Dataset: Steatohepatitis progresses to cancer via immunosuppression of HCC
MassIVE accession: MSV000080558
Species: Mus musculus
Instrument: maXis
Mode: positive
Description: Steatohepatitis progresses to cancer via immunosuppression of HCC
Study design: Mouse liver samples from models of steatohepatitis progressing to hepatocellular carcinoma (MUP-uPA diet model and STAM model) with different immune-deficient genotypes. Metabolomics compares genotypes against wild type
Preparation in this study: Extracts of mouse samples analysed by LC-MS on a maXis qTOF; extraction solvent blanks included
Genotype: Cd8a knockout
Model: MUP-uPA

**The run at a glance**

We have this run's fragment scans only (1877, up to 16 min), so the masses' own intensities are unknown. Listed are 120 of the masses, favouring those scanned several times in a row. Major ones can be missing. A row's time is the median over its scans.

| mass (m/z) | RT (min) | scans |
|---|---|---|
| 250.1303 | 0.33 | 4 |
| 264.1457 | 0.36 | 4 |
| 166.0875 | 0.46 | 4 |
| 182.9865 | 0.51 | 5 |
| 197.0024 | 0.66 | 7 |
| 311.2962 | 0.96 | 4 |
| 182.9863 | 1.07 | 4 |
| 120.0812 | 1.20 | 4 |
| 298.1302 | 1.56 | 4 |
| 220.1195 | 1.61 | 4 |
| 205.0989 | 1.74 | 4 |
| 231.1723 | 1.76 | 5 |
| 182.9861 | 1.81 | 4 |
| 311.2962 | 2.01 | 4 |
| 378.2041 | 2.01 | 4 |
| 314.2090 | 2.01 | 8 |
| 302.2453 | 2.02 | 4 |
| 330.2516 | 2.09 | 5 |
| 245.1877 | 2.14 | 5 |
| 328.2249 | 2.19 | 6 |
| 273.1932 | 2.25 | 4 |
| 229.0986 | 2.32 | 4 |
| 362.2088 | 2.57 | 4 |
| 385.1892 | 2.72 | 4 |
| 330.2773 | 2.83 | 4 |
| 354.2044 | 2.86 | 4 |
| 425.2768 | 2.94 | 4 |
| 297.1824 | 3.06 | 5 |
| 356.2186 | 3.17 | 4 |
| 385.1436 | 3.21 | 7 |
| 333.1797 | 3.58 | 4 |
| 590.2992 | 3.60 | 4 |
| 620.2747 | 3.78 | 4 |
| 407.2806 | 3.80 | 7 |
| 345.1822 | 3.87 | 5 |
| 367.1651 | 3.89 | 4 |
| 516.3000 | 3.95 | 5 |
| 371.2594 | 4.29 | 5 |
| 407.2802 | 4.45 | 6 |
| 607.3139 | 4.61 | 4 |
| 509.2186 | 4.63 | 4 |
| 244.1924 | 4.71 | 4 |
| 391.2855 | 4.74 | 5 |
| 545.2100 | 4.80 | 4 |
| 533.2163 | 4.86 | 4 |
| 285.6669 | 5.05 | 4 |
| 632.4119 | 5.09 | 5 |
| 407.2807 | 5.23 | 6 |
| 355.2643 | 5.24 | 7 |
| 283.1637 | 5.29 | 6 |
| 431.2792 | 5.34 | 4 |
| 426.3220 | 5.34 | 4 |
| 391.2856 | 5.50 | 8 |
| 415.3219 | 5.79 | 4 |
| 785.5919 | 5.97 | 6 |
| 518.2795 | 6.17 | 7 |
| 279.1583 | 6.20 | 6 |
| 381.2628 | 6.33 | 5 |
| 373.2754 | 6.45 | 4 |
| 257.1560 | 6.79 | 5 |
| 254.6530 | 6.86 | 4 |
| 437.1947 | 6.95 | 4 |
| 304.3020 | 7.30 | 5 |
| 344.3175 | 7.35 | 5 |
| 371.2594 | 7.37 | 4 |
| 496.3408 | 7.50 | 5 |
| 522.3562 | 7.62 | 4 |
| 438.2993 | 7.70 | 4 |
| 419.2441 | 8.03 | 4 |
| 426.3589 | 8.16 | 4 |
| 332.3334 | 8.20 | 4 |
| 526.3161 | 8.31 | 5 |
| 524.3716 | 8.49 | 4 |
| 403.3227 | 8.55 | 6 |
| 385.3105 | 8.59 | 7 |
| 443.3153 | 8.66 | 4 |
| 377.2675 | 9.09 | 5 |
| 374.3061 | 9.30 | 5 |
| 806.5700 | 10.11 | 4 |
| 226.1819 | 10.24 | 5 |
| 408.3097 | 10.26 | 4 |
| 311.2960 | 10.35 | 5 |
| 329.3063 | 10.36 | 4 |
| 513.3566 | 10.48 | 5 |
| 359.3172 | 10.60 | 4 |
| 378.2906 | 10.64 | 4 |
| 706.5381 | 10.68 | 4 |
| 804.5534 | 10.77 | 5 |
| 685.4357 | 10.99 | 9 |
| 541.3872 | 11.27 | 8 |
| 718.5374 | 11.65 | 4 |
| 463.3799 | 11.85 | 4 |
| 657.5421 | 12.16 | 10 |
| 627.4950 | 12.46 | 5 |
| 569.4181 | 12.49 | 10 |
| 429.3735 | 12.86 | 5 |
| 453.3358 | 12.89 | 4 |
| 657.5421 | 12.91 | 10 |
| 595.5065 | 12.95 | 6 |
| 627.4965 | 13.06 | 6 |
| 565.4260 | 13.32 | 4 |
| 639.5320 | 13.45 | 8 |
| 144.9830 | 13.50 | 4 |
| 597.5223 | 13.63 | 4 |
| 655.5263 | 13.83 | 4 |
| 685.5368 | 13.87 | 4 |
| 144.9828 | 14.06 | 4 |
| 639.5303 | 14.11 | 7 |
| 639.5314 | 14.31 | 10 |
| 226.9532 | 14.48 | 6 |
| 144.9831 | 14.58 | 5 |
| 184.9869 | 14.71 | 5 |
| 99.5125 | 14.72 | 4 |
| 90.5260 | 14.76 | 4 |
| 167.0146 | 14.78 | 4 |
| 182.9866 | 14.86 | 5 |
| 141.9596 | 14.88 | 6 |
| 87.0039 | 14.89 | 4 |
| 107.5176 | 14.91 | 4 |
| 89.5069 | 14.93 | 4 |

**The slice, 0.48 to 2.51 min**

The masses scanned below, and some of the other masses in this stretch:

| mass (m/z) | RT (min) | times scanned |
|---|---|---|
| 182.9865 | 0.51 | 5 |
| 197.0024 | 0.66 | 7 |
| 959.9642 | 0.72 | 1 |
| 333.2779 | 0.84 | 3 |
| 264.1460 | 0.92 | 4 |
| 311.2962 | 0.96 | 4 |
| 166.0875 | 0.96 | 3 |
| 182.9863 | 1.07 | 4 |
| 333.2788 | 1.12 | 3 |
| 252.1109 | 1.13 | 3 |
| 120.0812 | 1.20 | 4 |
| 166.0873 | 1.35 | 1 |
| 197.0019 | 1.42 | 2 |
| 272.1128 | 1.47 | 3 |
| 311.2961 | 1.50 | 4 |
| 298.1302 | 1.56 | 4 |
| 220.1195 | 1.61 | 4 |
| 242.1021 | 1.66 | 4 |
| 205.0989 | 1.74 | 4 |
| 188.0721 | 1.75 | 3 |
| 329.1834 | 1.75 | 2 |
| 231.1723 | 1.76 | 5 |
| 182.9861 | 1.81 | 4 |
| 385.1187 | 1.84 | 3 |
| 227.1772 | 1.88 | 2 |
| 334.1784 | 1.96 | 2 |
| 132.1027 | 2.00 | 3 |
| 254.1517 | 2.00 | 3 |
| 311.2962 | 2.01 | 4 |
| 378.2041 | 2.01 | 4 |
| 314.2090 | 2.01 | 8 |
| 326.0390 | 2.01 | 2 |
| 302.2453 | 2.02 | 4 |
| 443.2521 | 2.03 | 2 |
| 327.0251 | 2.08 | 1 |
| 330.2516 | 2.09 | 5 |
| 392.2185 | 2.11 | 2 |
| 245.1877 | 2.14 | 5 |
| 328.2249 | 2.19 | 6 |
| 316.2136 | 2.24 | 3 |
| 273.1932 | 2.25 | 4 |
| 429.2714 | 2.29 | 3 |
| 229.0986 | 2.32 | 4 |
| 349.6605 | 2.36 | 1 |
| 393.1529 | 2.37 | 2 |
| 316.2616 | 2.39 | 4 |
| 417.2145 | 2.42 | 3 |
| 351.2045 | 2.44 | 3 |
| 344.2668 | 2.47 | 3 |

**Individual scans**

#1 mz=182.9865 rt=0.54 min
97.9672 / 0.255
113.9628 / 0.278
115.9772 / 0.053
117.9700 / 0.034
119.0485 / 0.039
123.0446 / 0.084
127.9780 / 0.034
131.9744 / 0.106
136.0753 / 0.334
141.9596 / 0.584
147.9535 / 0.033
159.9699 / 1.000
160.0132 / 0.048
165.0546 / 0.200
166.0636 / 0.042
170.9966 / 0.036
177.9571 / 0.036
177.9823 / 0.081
Likely inorganic or metal-containing ion.

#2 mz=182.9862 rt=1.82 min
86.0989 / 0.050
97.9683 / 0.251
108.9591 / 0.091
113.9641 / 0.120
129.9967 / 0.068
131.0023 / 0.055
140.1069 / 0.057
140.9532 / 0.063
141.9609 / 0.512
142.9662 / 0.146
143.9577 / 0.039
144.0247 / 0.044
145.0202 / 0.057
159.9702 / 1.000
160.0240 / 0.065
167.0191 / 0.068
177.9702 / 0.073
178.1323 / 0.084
Likely inorganic or metal-containing ion.

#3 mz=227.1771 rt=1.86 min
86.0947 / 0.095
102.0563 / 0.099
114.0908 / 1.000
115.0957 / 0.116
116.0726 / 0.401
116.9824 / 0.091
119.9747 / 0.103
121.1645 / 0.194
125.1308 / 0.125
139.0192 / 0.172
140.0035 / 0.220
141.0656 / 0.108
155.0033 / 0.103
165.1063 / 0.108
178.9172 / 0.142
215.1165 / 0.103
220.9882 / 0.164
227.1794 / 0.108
The ion at 114.0908 would be the monomer if this is a proton-bound dimer. Small ions: 125.1308 C9H17+, 102.0563 C4H8NO2+. Formula: undetermined. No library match.

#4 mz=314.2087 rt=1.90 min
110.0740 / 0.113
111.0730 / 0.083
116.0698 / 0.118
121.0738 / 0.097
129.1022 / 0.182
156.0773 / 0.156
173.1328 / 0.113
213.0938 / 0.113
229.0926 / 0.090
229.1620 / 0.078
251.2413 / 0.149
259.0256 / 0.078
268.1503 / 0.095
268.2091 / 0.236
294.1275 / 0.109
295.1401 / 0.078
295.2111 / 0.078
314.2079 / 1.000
Ion formula probably C15H28N3O4+. A better scan would help confirm this.

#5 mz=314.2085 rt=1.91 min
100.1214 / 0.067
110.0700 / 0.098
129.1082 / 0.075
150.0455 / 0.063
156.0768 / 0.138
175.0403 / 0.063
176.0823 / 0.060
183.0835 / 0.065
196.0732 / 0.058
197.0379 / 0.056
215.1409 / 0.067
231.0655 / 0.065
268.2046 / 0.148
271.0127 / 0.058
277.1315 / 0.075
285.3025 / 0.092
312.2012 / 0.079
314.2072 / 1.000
Ion formula probably C15H28N3O4+. A better scan would help confirm this.

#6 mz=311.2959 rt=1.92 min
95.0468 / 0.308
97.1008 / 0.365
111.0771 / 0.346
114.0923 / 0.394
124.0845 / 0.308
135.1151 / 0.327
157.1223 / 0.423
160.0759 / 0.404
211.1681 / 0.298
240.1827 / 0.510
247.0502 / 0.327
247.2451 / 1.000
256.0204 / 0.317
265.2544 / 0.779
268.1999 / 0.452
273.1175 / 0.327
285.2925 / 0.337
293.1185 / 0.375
Neutral losses: C2H6O to 265.2544. Small ions: 97.1008 C7H13+. Formula: undetermined. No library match.

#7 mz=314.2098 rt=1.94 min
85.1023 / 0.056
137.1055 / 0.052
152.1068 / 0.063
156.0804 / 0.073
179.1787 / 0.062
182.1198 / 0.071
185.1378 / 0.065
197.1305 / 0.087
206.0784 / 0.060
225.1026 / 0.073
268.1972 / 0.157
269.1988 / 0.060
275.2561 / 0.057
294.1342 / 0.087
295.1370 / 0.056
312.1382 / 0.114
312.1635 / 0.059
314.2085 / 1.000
The ion is C15H28N3O4+. A better scan would help confirm this.

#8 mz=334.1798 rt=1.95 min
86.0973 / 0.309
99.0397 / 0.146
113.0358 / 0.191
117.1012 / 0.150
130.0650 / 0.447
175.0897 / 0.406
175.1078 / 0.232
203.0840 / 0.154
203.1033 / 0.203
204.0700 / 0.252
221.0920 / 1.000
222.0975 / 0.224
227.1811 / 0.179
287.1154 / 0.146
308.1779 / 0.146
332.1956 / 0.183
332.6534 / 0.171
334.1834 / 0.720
Small ions: 117.1012 C5H13N2O+, 86.0973 C5H12N+. Possible markers: 86.0973 (leucine or isoleucine immonium). Formula: undetermined. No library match.

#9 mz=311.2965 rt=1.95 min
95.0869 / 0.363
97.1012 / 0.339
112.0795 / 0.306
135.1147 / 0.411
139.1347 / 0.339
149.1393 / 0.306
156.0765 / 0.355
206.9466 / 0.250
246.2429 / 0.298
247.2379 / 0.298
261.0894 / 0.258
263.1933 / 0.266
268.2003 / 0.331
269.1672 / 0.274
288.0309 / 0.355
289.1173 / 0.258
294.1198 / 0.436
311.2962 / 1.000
Ion formula probably C20H39O2+. A better scan would help confirm this. Some main peaks are unassigned, so the spectrum may be mixed.

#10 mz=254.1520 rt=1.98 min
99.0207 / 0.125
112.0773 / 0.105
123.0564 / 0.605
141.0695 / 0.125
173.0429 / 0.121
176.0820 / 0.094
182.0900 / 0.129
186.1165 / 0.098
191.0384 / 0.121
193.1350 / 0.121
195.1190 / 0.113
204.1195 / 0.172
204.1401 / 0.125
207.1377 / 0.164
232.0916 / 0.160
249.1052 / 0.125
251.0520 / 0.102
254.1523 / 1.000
Ion formula probably C12H20N3O3+. A better scan would help confirm this.

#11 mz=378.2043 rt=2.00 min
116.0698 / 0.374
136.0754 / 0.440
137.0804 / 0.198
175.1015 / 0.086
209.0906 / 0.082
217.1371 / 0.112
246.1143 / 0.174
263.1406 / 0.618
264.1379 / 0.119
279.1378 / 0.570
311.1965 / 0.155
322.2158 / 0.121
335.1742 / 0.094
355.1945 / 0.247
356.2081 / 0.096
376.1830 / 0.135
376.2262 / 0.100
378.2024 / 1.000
C19H28N3O5+; most likely C19H27N3O5 as [M+H]+. No structure assigned. Likely class: Carboxylic acids and derivatives. A better scan would help confirm this.
Annotated peaks: 116.0698 C5H10NO2+; 136.0754 C8H10NO+; 209.0906 C10H13N2O3+; 263.1406 C14H19N2O3+; 264.1379 C18H18NO+; 311.1965 C16H27N2O4+ loss of C3HNO; 378.2024 C19H28N3O5+ precursor
Candidates for C19H27N3O5 [M+H]+, with the chance of each: Val-Tyr-Pro, CC(C)C(N)C(=O)NC(Cc1ccc(O)cc1)C(=O)N1CCCC1C(=O)O (0.11); Tyr-Val-Pro, CC(C)C(NC(=O)C(N)Cc1ccc(O)cc1)C(=O)N1CCCC1C(=O)O (0.04); not listed (0.85)

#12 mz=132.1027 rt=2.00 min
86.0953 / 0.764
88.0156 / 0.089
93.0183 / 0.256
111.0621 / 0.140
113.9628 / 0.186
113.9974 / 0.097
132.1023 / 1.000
The ion is C6H14NO2+. A better scan would help confirm this.

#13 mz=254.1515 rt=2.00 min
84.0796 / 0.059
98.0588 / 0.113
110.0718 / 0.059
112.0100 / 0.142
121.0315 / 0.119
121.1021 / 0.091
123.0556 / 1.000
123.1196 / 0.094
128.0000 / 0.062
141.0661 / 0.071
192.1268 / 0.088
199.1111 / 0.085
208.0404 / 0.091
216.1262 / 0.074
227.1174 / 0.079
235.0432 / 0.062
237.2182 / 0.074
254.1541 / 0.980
Small ions: 121.1021 C9H13+, 84.0796 C5H10N+. Candidate ion formulas, none certain: C10H25NO4P+ 0.16. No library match.

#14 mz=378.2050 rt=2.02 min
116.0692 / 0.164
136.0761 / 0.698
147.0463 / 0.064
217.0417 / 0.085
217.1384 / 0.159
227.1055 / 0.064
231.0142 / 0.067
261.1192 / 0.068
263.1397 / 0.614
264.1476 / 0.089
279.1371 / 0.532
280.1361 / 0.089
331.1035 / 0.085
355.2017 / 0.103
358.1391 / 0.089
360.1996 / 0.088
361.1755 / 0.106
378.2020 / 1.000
Ion formula probably C19H28N3O5+. A better scan would help confirm this.
Annotated peaks: 116.0692 C5H10NO2+; 136.0761 C8H10NO+; 227.1055 C15H15O2+; 263.1397 C14H19N2O3+; 264.1476 C17H18N3+; 361.1755 C19H25N2O5+ loss of NH3; 378.2020 C19H28N3O5+ precursor
Candidates for C19H27N3O5 [M+H]+, with the chance of each: Val-Tyr-Pro, CC(C)C(N)C(=O)NC(Cc1ccc(O)cc1)C(=O)N1CCCC1C(=O)O (0.24); Tyr-Val-Pro, CC(C)C(NC(=O)C(N)Cc1ccc(O)cc1)C(=O)N1CCCC1C(=O)O (0.03); not listed (0.73)

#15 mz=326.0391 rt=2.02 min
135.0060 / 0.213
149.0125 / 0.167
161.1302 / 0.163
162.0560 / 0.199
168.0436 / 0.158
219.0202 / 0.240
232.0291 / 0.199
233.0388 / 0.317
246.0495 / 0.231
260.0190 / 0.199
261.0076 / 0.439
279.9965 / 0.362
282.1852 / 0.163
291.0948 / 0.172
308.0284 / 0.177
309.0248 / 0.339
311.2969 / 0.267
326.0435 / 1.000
Neutral losses: H2O to 308.0284, C2H6O to 279.9965. Formula: undetermined. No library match.

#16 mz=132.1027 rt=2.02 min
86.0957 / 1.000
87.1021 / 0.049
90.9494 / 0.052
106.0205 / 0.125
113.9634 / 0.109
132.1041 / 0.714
Small ions: 86.0957 C5H12N+. Possible markers: 86.0957 (leucine or isoleucine immonium). Candidate ion formulas, none certain: C6H14NO2+ 0.26. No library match.

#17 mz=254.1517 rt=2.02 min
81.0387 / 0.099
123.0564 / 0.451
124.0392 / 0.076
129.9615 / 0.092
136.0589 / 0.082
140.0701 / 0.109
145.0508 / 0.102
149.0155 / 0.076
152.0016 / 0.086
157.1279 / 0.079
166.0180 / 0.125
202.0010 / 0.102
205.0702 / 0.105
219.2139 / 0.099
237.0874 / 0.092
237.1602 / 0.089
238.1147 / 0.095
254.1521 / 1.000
Ion formula probably C12H20N3O3+. A better scan would help confirm this.

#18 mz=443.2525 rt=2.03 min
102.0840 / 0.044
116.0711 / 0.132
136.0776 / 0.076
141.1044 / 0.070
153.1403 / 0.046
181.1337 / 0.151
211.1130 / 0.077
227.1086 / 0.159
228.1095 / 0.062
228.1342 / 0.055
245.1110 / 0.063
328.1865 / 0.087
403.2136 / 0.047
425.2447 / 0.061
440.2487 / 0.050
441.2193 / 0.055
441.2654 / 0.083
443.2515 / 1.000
Ion formula probably C20H35N4O7+. A better scan would help confirm this.
Annotated peaks: 116.0711 C5H10NO2+; 181.1337 C10H17N2O+; 211.1130 C15H15O+; 227.1086 C15H15O2+; 228.1342 C10H18N3O3+; 328.1865 C15H26N3O5+; 443.2515 C20H35N4O7+ precursor

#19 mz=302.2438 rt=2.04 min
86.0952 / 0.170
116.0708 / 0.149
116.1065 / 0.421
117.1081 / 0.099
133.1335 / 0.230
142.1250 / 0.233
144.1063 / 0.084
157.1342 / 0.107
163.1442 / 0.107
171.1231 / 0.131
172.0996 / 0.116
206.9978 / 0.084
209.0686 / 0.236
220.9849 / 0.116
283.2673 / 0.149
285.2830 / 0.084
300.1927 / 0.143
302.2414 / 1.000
Small ions: 133.1335 C6H17N2O+, 116.0708 C5H10NO2+, 86.0952 C5H12N+. Possible markers: 86.0952 (leucine or isoleucine immonium). Formula: undetermined. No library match.

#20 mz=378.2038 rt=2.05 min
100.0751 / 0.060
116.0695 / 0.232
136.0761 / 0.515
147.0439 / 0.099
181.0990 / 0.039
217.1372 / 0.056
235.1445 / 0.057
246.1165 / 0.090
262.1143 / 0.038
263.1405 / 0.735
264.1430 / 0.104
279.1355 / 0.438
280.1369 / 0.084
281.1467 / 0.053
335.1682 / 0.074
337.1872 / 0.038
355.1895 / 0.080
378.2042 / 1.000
Tentatively Val-Tyr-Pro, CC(C)C(N)C(=O)NC(Cc1ccc(O)cc1)C(=O)N1CCCC1C(=O)O or a related isomer (C19H27N3O5, [M+H]+). Likely class: Carboxylic acids and derivatives.
Annotated peaks: 100.0751 C5H10NO+; 116.0695 C5H10NO2+; 136.0761 C8H10NO+; 147.0439 C9H7O2+; 235.1445 C13H19N2O2+; 263.1405 C14H19N2O3+; 279.1355 C14H19N2O4+ loss of C5H9NO; 281.1467 C14H21N2O4+ loss of C5H7NO; 378.2042 C19H28N3O5+ precursor
Candidates for C19H27N3O5 [M+H]+, with the chance of each: Val-Tyr-Pro, CC(C)C(N)C(=O)NC(Cc1ccc(O)cc1)C(=O)N1CCCC1C(=O)O (0.13); NCCCCC(=O)NC(Cc1ccc(O)cc1)C(=O)N1CCCC1C(=O)O (in silico) (0.11); Tyr-Val-Pro, CC(C)C(NC(=O)C(N)Cc1ccc(O)cc1)C(=O)N1CCCC1C(=O)O (0.07); not listed (0.69)

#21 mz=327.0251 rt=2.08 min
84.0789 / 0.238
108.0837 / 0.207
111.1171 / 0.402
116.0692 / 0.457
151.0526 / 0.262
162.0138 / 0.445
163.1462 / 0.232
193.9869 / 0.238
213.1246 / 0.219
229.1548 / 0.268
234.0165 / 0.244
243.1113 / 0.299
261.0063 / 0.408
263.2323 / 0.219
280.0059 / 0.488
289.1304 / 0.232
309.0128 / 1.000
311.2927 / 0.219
Neutral losses: H2O to 309.0128. Small ions: 116.0692 C5H10NO2+, 111.1171 C8H15+. Formula: undetermined. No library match.

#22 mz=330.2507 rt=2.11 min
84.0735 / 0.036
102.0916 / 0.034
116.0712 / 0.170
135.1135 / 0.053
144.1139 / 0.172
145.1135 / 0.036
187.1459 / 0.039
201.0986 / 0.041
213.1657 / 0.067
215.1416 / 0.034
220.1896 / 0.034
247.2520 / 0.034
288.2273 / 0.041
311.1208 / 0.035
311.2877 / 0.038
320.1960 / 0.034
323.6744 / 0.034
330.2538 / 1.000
Small ions: 116.0712 C5H10NO2+. Formula: undetermined. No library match.

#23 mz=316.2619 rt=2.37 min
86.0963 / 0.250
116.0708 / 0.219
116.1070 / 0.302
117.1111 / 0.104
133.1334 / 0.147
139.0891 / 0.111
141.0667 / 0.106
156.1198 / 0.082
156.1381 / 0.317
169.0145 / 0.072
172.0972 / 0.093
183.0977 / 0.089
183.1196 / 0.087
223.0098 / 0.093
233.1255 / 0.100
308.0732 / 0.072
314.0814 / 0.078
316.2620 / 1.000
Small ions: 133.1334 C6H17N2O+, 116.0708 C5H10NO2+, 86.0963 C5H12N+. Possible markers: 86.0963 (leucine or isoleucine immonium). Formula: undetermined. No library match.

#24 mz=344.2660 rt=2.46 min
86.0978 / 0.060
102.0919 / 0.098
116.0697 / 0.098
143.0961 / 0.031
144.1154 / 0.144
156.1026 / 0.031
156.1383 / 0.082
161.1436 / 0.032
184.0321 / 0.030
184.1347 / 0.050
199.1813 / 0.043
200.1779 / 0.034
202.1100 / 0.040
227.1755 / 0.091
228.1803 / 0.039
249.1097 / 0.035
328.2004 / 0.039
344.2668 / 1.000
Small ions: 116.0697 C5H10NO2+, 86.0978 C5H12N+. Possible markers: 86.0978 (leucine or isoleucine immonium). Formula: undetermined. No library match.

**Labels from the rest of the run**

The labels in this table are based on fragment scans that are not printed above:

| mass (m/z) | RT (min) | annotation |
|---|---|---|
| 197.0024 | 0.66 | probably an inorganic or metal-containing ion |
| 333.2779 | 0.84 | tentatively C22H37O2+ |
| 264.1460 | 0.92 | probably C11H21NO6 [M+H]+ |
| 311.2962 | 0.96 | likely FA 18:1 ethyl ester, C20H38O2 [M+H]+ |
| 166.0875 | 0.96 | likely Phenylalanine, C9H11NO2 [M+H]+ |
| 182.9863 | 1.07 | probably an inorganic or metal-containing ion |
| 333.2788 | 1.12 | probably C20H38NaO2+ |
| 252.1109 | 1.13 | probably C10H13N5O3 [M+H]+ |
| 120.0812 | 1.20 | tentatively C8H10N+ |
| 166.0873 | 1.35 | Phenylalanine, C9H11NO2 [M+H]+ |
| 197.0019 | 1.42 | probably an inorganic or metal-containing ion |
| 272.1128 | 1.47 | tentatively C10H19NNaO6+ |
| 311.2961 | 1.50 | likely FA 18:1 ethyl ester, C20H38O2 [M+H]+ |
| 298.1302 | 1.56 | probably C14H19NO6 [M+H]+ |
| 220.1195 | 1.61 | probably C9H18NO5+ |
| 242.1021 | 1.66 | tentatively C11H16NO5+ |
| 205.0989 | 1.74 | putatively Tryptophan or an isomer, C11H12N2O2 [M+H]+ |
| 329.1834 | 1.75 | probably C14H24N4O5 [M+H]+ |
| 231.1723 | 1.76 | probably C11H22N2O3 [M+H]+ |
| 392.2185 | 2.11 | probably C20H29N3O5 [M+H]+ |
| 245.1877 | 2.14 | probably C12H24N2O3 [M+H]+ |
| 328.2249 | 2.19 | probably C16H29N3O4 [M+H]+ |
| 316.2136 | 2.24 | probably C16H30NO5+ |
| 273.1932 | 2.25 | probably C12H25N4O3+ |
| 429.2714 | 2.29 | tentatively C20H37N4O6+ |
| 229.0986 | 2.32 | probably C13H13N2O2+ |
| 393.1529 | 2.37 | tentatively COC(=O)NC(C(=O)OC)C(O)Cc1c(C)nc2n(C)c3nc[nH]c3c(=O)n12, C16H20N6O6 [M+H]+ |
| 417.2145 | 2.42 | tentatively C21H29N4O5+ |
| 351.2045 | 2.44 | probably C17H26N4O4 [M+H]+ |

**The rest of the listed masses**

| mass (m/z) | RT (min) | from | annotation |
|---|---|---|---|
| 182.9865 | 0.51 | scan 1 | probably an inorganic or metal-containing ion |
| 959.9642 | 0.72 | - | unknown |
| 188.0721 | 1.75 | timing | probably [M+H-NH3]+ of the molecule that gives 205.0989 (putatively Tryptophan or an isomer) |
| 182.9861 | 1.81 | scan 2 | probably an inorganic or metal-containing ion |
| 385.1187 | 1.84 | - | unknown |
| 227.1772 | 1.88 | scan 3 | unknown |
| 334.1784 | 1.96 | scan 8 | unknown |
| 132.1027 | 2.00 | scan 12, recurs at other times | probably C6H14NO2+ (perhaps background, or a peak's tail) |
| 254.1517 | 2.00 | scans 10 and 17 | tentatively C12H20N3O3+ |
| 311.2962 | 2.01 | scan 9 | tentatively C20H39O2+ (the spectrum may be mixed) |
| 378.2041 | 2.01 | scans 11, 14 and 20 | tentatively Val-Tyr-Pro or an isomer, C19H27N3O5 [M+H]+ |
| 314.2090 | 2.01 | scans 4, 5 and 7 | tentatively C15H28N3O4+ |
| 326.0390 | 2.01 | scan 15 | unknown |
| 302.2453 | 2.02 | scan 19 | unknown |
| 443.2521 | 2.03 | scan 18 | tentatively C20H35N4O7+ |
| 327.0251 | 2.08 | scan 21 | unknown |
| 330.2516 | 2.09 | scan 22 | unknown |
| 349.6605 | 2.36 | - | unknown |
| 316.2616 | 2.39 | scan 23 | unknown |
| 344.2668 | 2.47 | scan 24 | unknown |

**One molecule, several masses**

- At 1.74 min, 2 masses probably come from one molecule, putatively Tryptophan or an isomer (C11H12N2O2): 205.0989 [M+H]+ and 188.0721 [M+H-NH3]+.